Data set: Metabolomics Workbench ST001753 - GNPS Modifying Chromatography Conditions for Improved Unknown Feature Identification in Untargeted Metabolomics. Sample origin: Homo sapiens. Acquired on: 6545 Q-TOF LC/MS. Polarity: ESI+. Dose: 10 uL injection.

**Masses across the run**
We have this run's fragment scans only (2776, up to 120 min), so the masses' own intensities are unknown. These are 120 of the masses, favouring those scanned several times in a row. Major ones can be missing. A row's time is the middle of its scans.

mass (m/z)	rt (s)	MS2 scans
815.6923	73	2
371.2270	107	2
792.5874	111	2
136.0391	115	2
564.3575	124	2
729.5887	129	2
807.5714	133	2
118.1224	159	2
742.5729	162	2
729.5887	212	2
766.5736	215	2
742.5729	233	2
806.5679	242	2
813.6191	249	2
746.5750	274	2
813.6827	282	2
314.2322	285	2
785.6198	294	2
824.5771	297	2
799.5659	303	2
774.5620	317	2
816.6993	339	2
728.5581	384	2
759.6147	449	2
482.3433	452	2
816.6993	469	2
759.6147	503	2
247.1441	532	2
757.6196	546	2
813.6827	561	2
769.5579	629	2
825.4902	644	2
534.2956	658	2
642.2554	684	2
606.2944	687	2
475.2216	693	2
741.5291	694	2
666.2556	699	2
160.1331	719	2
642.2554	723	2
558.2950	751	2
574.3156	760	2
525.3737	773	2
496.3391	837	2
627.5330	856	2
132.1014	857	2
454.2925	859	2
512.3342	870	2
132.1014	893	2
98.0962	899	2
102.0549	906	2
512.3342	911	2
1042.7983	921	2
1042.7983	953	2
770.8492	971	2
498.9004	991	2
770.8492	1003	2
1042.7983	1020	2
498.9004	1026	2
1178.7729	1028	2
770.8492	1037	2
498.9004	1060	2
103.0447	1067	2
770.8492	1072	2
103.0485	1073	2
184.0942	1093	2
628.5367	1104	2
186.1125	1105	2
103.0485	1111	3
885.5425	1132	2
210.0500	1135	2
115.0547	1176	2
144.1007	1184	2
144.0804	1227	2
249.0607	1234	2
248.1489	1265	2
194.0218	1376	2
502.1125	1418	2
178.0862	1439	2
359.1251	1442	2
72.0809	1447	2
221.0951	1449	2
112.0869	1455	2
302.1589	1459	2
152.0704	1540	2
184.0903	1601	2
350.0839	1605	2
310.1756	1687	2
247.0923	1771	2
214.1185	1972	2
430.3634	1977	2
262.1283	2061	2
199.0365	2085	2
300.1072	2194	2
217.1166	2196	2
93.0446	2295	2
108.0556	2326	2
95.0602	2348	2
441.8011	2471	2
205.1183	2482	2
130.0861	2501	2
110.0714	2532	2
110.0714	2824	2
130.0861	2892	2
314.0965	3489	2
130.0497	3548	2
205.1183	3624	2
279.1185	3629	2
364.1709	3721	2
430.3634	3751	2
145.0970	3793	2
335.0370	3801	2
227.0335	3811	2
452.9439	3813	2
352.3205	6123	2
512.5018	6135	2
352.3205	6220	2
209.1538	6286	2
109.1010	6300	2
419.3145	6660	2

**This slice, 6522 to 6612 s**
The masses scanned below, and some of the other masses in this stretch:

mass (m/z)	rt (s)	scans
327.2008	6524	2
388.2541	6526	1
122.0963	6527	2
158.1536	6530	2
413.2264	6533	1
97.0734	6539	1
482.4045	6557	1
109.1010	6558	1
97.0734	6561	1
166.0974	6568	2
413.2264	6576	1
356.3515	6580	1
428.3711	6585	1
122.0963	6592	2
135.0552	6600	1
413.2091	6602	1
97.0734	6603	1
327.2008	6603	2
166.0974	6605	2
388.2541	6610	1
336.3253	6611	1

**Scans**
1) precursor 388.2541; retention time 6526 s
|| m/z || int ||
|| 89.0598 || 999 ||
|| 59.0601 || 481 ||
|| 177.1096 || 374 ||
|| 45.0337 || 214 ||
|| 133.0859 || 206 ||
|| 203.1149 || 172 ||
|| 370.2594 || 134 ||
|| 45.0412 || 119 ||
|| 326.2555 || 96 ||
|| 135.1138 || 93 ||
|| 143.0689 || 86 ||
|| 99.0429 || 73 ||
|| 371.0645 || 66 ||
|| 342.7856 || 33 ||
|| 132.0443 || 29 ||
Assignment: Low-mass fragments fit 133.0859 C6H13O3+, 89.0598 C4H9O2+, 59.0601 C2H7N2+, 45.0337 C2H5O+.

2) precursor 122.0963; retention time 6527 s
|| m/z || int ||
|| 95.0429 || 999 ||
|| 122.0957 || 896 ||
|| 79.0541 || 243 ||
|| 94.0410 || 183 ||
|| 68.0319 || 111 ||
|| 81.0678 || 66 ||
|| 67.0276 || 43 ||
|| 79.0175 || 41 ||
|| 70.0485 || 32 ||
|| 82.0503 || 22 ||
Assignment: Best ion formula, uncertain: C8H12N+. This ion alone may not settle the call.

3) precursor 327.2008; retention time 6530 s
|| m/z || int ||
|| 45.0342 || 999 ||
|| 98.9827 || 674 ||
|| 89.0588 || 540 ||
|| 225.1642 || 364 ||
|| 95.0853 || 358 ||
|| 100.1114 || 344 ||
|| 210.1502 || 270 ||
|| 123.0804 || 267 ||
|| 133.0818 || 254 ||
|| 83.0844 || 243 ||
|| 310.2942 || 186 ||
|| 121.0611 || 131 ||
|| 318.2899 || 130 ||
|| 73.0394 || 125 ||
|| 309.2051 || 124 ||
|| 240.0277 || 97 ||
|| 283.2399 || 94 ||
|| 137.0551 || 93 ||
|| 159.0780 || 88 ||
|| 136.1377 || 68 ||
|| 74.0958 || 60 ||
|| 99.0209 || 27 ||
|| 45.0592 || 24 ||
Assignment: Tentatively heptaethylene glycol, OCCOCCOCCOCCOCCOCCOCCO (C14H30O8, [M+H]+).

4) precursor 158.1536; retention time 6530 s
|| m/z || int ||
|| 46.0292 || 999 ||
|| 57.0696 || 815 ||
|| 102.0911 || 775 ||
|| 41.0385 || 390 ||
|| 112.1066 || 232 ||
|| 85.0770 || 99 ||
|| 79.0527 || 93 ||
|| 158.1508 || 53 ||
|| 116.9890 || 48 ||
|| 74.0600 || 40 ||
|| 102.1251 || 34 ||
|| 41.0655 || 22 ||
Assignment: Likely formula C9H19NO ([M+H]+, ion C9H20NO+). Class: Carboxylic acids and derivatives.
Fragment ions:
  102.0911: C5H12NO+ loss of C4H8
  57.0696: C4H9+
  46.0292: CH4NO+
  41.0385: C3H5+

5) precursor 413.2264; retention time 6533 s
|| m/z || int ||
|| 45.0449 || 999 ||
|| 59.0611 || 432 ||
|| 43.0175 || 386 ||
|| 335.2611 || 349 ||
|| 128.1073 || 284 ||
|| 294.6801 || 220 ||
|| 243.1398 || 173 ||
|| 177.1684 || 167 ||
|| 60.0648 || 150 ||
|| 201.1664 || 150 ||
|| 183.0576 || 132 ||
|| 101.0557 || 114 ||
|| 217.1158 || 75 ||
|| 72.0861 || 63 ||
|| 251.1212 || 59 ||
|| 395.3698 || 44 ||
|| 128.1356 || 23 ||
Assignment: Low-mass fragments fit 128.1073 C7H14NO+, 43.0175 C2H3O+.

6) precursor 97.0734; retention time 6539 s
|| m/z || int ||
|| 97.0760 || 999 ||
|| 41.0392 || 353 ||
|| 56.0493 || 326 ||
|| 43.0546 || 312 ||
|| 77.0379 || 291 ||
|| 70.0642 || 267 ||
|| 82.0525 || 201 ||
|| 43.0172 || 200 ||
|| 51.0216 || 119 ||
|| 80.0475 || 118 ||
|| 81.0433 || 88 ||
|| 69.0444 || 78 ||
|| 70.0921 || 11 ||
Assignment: Precursor loses NH3 to 80.0475. Low-mass fragments fit 43.0546 C3H7+.

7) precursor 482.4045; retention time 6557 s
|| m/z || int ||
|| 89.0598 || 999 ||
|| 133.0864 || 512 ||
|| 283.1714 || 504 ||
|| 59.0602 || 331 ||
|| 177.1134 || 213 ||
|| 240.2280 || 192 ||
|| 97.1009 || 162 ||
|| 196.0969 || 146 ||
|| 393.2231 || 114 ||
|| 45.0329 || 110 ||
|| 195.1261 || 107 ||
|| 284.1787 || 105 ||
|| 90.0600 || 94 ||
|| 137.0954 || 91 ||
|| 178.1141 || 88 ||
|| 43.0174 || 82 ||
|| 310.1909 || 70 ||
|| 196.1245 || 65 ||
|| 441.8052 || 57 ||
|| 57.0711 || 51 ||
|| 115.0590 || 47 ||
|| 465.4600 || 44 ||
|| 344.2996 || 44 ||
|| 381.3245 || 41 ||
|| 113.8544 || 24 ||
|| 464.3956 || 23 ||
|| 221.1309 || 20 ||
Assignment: Likely formula C25H52O7 ([M+NH4]+, ion C25H56NO7+). This scan alone may not settle the call.
Fragment ions:
  195.1261: C11H17NO2+•
  137.0954: C9H13O+
  97.1009: C7H13+
  45.0329: C2H5O+
  43.0174: C2H3O+
Chance of each structure for C25H52O7 [M+NH4]+:
  CCCCCCCCCCCCCOCCOCCOCCOCCOCCOCCO 0.09
  CCCCCCCCCCCC(C)OCCOCCOCCOCCOCCOCCO (in silico) 0.05
  none of these 0.86

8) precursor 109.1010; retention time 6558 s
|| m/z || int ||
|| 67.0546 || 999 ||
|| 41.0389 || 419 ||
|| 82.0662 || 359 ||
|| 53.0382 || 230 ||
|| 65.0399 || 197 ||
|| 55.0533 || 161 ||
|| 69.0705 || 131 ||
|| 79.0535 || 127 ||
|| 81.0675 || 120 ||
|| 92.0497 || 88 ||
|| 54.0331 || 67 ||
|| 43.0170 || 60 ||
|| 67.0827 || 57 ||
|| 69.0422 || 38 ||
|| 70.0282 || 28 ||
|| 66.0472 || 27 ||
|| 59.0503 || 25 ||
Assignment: The ion is C8H13+. Possibly formed in the source.
Fragment ions:
  79.0535: C6H7+ loss of C2H6
  69.0705: C5H9+ loss of C3H4
  67.0546: C5H7+ loss of C3H6
  55.0533: C4H7+ loss of C4H6
  53.0382: C4H5+ loss of C4H8
  41.0389: C3H5+ loss of C5H8

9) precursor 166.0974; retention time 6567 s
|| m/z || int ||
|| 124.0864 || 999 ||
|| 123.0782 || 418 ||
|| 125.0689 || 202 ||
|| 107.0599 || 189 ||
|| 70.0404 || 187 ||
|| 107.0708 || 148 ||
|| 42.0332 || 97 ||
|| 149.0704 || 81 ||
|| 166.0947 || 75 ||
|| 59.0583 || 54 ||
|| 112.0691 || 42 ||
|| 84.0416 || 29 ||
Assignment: Likely formula C8H11N3O ([M+H]+, ion C8H12N3O+).
Fragment ions:
  149.0704: C8H9N2O+ loss of NH3
  124.0864: C6H10N3+ loss of C2H2O
  123.0782: C6H9N3+•
  107.0599: C6H7N2+ loss of C2H5NO
  42.0332: C2H4N+
Chance of each structure for C8H11N3O [M+H]+:
  N-(2,4-diaminophenyl)acetamide, CC(=O)Nc1ccc(N)cc1N 0.04
  CC(=O)Nc1cc(C)cc(N)n1 (in silico) 0.04
  CC(=O)Nc1ccc(C)c(N)n1 (in silico) 0.03
  none of these 0.89

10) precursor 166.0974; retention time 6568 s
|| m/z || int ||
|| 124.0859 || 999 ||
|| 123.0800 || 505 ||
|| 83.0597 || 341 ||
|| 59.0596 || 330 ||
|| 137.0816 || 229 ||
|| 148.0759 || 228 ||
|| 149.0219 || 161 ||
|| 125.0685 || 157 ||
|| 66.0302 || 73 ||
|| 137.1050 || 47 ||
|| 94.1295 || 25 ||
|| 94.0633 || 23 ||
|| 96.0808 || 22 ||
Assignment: Likely formula C8H11N3O ([M+H]+, ion C8H12N3O+). This scan alone may not settle the call.
Fragment ions:
  124.0859: C6H10N3+ loss of C2H2O
  83.0597: C4H7N2+ loss of C4H5NO
  59.0596: C2H7N2+

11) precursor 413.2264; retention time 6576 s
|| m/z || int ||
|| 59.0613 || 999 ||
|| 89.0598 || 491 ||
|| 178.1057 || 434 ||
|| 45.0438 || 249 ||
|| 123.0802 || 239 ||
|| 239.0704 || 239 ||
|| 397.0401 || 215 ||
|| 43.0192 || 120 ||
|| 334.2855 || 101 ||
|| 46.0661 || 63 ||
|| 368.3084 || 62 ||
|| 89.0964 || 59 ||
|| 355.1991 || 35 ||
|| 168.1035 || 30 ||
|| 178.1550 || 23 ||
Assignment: Low-mass fragments fit 123.0802 C8H11O+, 89.0964 C5H13O+, 89.0598 C4H9O2+.

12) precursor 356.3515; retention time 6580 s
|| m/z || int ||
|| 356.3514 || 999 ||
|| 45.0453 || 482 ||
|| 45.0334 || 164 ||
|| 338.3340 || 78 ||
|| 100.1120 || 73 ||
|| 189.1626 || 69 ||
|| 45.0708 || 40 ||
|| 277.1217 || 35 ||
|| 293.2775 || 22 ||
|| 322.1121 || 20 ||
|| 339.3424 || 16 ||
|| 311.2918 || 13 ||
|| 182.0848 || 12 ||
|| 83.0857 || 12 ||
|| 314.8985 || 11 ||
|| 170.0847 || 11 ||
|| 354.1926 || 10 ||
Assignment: Best ion formula, uncertain: C22H46NO2+. This scan alone may not settle the call.

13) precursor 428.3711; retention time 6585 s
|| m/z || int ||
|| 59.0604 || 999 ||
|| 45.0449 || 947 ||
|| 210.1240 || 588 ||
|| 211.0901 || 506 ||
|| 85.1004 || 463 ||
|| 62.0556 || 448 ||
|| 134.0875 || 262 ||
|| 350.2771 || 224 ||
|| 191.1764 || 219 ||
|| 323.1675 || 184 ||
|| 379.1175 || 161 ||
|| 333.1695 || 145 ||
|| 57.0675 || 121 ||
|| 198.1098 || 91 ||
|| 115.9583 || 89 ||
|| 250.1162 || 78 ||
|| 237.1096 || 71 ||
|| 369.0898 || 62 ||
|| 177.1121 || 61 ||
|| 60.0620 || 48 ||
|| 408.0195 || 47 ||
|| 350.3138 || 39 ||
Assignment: Low-mass fragments fit 85.1004 C6H13+, 59.0604 C2H7N2+.

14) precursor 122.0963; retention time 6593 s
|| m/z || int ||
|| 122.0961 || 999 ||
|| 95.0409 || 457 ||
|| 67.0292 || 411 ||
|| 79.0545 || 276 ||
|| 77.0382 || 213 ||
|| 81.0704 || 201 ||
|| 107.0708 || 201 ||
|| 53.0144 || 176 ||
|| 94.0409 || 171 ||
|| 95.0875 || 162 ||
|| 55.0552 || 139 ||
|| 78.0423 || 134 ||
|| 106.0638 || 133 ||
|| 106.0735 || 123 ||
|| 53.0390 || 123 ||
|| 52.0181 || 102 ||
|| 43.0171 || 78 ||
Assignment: The ion is C8H12N+.

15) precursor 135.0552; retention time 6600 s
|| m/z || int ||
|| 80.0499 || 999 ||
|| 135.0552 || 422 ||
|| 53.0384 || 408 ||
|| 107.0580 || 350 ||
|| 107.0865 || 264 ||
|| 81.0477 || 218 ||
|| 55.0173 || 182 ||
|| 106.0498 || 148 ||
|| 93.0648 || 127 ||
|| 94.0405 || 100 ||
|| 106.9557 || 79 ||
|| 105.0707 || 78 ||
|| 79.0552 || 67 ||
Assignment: Best ion formula, uncertain: C7H7N2O+. The call may need more than this one scan.
Fragment ions:
  135.0552: precursor
  94.0405: C6H6O+•
  80.0499: C5H6N+ loss of C2HNO
  55.0173: C3H3O+ loss of C4H4N2
  53.0384: C4H5+ loss of C3H2N2O

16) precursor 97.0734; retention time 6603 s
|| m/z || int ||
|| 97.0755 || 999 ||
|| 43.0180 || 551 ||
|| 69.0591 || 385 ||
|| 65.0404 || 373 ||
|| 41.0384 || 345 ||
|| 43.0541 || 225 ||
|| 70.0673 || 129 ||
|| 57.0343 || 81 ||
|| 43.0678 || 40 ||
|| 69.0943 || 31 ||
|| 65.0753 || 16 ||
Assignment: Low-mass fragments fit 43.0541 C3H7+.

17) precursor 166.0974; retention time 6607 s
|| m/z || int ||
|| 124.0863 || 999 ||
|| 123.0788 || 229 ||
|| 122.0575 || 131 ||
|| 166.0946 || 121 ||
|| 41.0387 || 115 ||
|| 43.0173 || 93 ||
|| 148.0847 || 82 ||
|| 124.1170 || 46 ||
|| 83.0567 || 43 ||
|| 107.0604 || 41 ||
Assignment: Likely formula C8H11N3O ([M+H]+, ion C8H12N3O+).
Fragment ions:
  124.0863: C6H10N3+ loss of C2H2O
  123.0788: C6H9N3+•
  107.0604: C6H7N2+ loss of C2H5NO
  43.0173: C2H3O+
  41.0387: C3H5+
Chance of each structure for C8H11N3O [M+H]+:
  CC(=O)Nc1nc(N)ccc1C (in silico) 0.07
  CC(=O)Nc1ccc(C)c(N)n1 (in silico) 0.04
  CC(=O)Nc1cc(C)cc(N)n1 (in silico) 0.03
  none of these 0.86

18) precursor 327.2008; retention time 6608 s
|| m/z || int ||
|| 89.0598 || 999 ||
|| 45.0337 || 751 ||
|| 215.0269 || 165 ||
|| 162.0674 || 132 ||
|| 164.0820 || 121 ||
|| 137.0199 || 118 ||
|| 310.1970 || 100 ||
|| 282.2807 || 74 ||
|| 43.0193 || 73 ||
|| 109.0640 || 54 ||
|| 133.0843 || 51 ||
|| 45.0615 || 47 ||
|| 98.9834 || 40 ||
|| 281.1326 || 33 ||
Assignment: Likely heptaethylene glycol, OCCOCCOCCOCCOCCOCCOCCO or a close isomer (C14H30O8, [M+H]+). Class: Organooxygen compounds.
Fragment ions:
  164.0820: C10H12O2+•
  162.0674: C10H10O2+•
  109.0640: C7H9O+
  89.0598: C4H9O2+
  45.0337: C2H5O+
Chance of each structure for C14H30O8 [M+H]+:
  heptaethylene glycol, OCCOCCOCCOCCOCCOCCOCCO 0.44
  none of these 0.56

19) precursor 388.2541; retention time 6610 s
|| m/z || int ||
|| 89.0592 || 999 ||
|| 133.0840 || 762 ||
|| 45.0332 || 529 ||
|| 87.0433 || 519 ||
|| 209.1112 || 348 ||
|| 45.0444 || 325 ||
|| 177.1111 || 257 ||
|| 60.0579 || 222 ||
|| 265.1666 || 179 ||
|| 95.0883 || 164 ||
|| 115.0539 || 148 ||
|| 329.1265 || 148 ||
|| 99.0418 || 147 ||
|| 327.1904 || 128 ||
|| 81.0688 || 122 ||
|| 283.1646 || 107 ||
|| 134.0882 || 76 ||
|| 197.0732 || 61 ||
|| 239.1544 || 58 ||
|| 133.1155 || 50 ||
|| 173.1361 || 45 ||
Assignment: Likely Octaethylene glycol, OCCOCCOCCOCCOCCOCCOCCOCCO (C16H34O9, [M+NH4]+).
Fragment ions:
  177.1111: C8H17O4+ (*CCOCCOCCOCCO)
  115.0539: C9H7+
  89.0592: C4H9O2+ (*CCOCCO)
  87.0433: C4H7O2+
  81.0688: C6H9+
  45.0332: C2H5O+
Chance of each structure for C16H34O9 [M+NH4]+:
  Octaethylene glycol, OCCOCCOCCOCCOCCOCCOCCOCCO 0.78
  none of these 0.22

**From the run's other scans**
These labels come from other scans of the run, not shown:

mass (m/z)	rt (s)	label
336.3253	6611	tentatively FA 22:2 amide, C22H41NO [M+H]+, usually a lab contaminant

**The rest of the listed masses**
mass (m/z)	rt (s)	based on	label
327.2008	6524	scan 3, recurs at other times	tentatively heptaethylene glycol, C14H30O8 [M+H]+, usually a lab contaminant (perhaps background, or a peak's tail)
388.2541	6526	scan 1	unknown
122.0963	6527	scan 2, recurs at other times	tentatively C8H12N+ (perhaps background, or a peak's tail)
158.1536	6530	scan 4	probably C9H19NO [M+H]+
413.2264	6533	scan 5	unknown
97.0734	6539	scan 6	unknown
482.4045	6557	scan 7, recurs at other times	probably C25H52O7 [M+NH4]+ (perhaps background, or a peak's tail)
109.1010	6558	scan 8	probably C8H13+
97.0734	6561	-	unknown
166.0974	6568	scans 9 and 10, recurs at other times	probably C8H11N3O [M+H]+ (perhaps background, or a peak's tail)
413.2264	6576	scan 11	unknown
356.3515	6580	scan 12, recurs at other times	tentatively C22H46NO2+ (perhaps background, or a peak's tail)
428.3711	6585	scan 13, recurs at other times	unknown (perhaps background, or a peak's tail)
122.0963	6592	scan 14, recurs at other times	probably C8H12N+ (perhaps background, or a peak's tail)
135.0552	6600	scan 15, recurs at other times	tentatively C7H7N2O+ (perhaps background, or a peak's tail)
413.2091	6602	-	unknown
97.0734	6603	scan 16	unknown
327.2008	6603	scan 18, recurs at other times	likely heptaethylene glycol or an isomer, C14H30O8 [M+H]+, usually a lab contaminant (perhaps background, or a peak's tail)
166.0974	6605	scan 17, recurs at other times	probably C8H11N3O [M+H]+ (perhaps background, or a peak's tail)
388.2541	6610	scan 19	likely Octaethylene glycol, C16H34O9 [M+NH4]+, usually a lab contaminant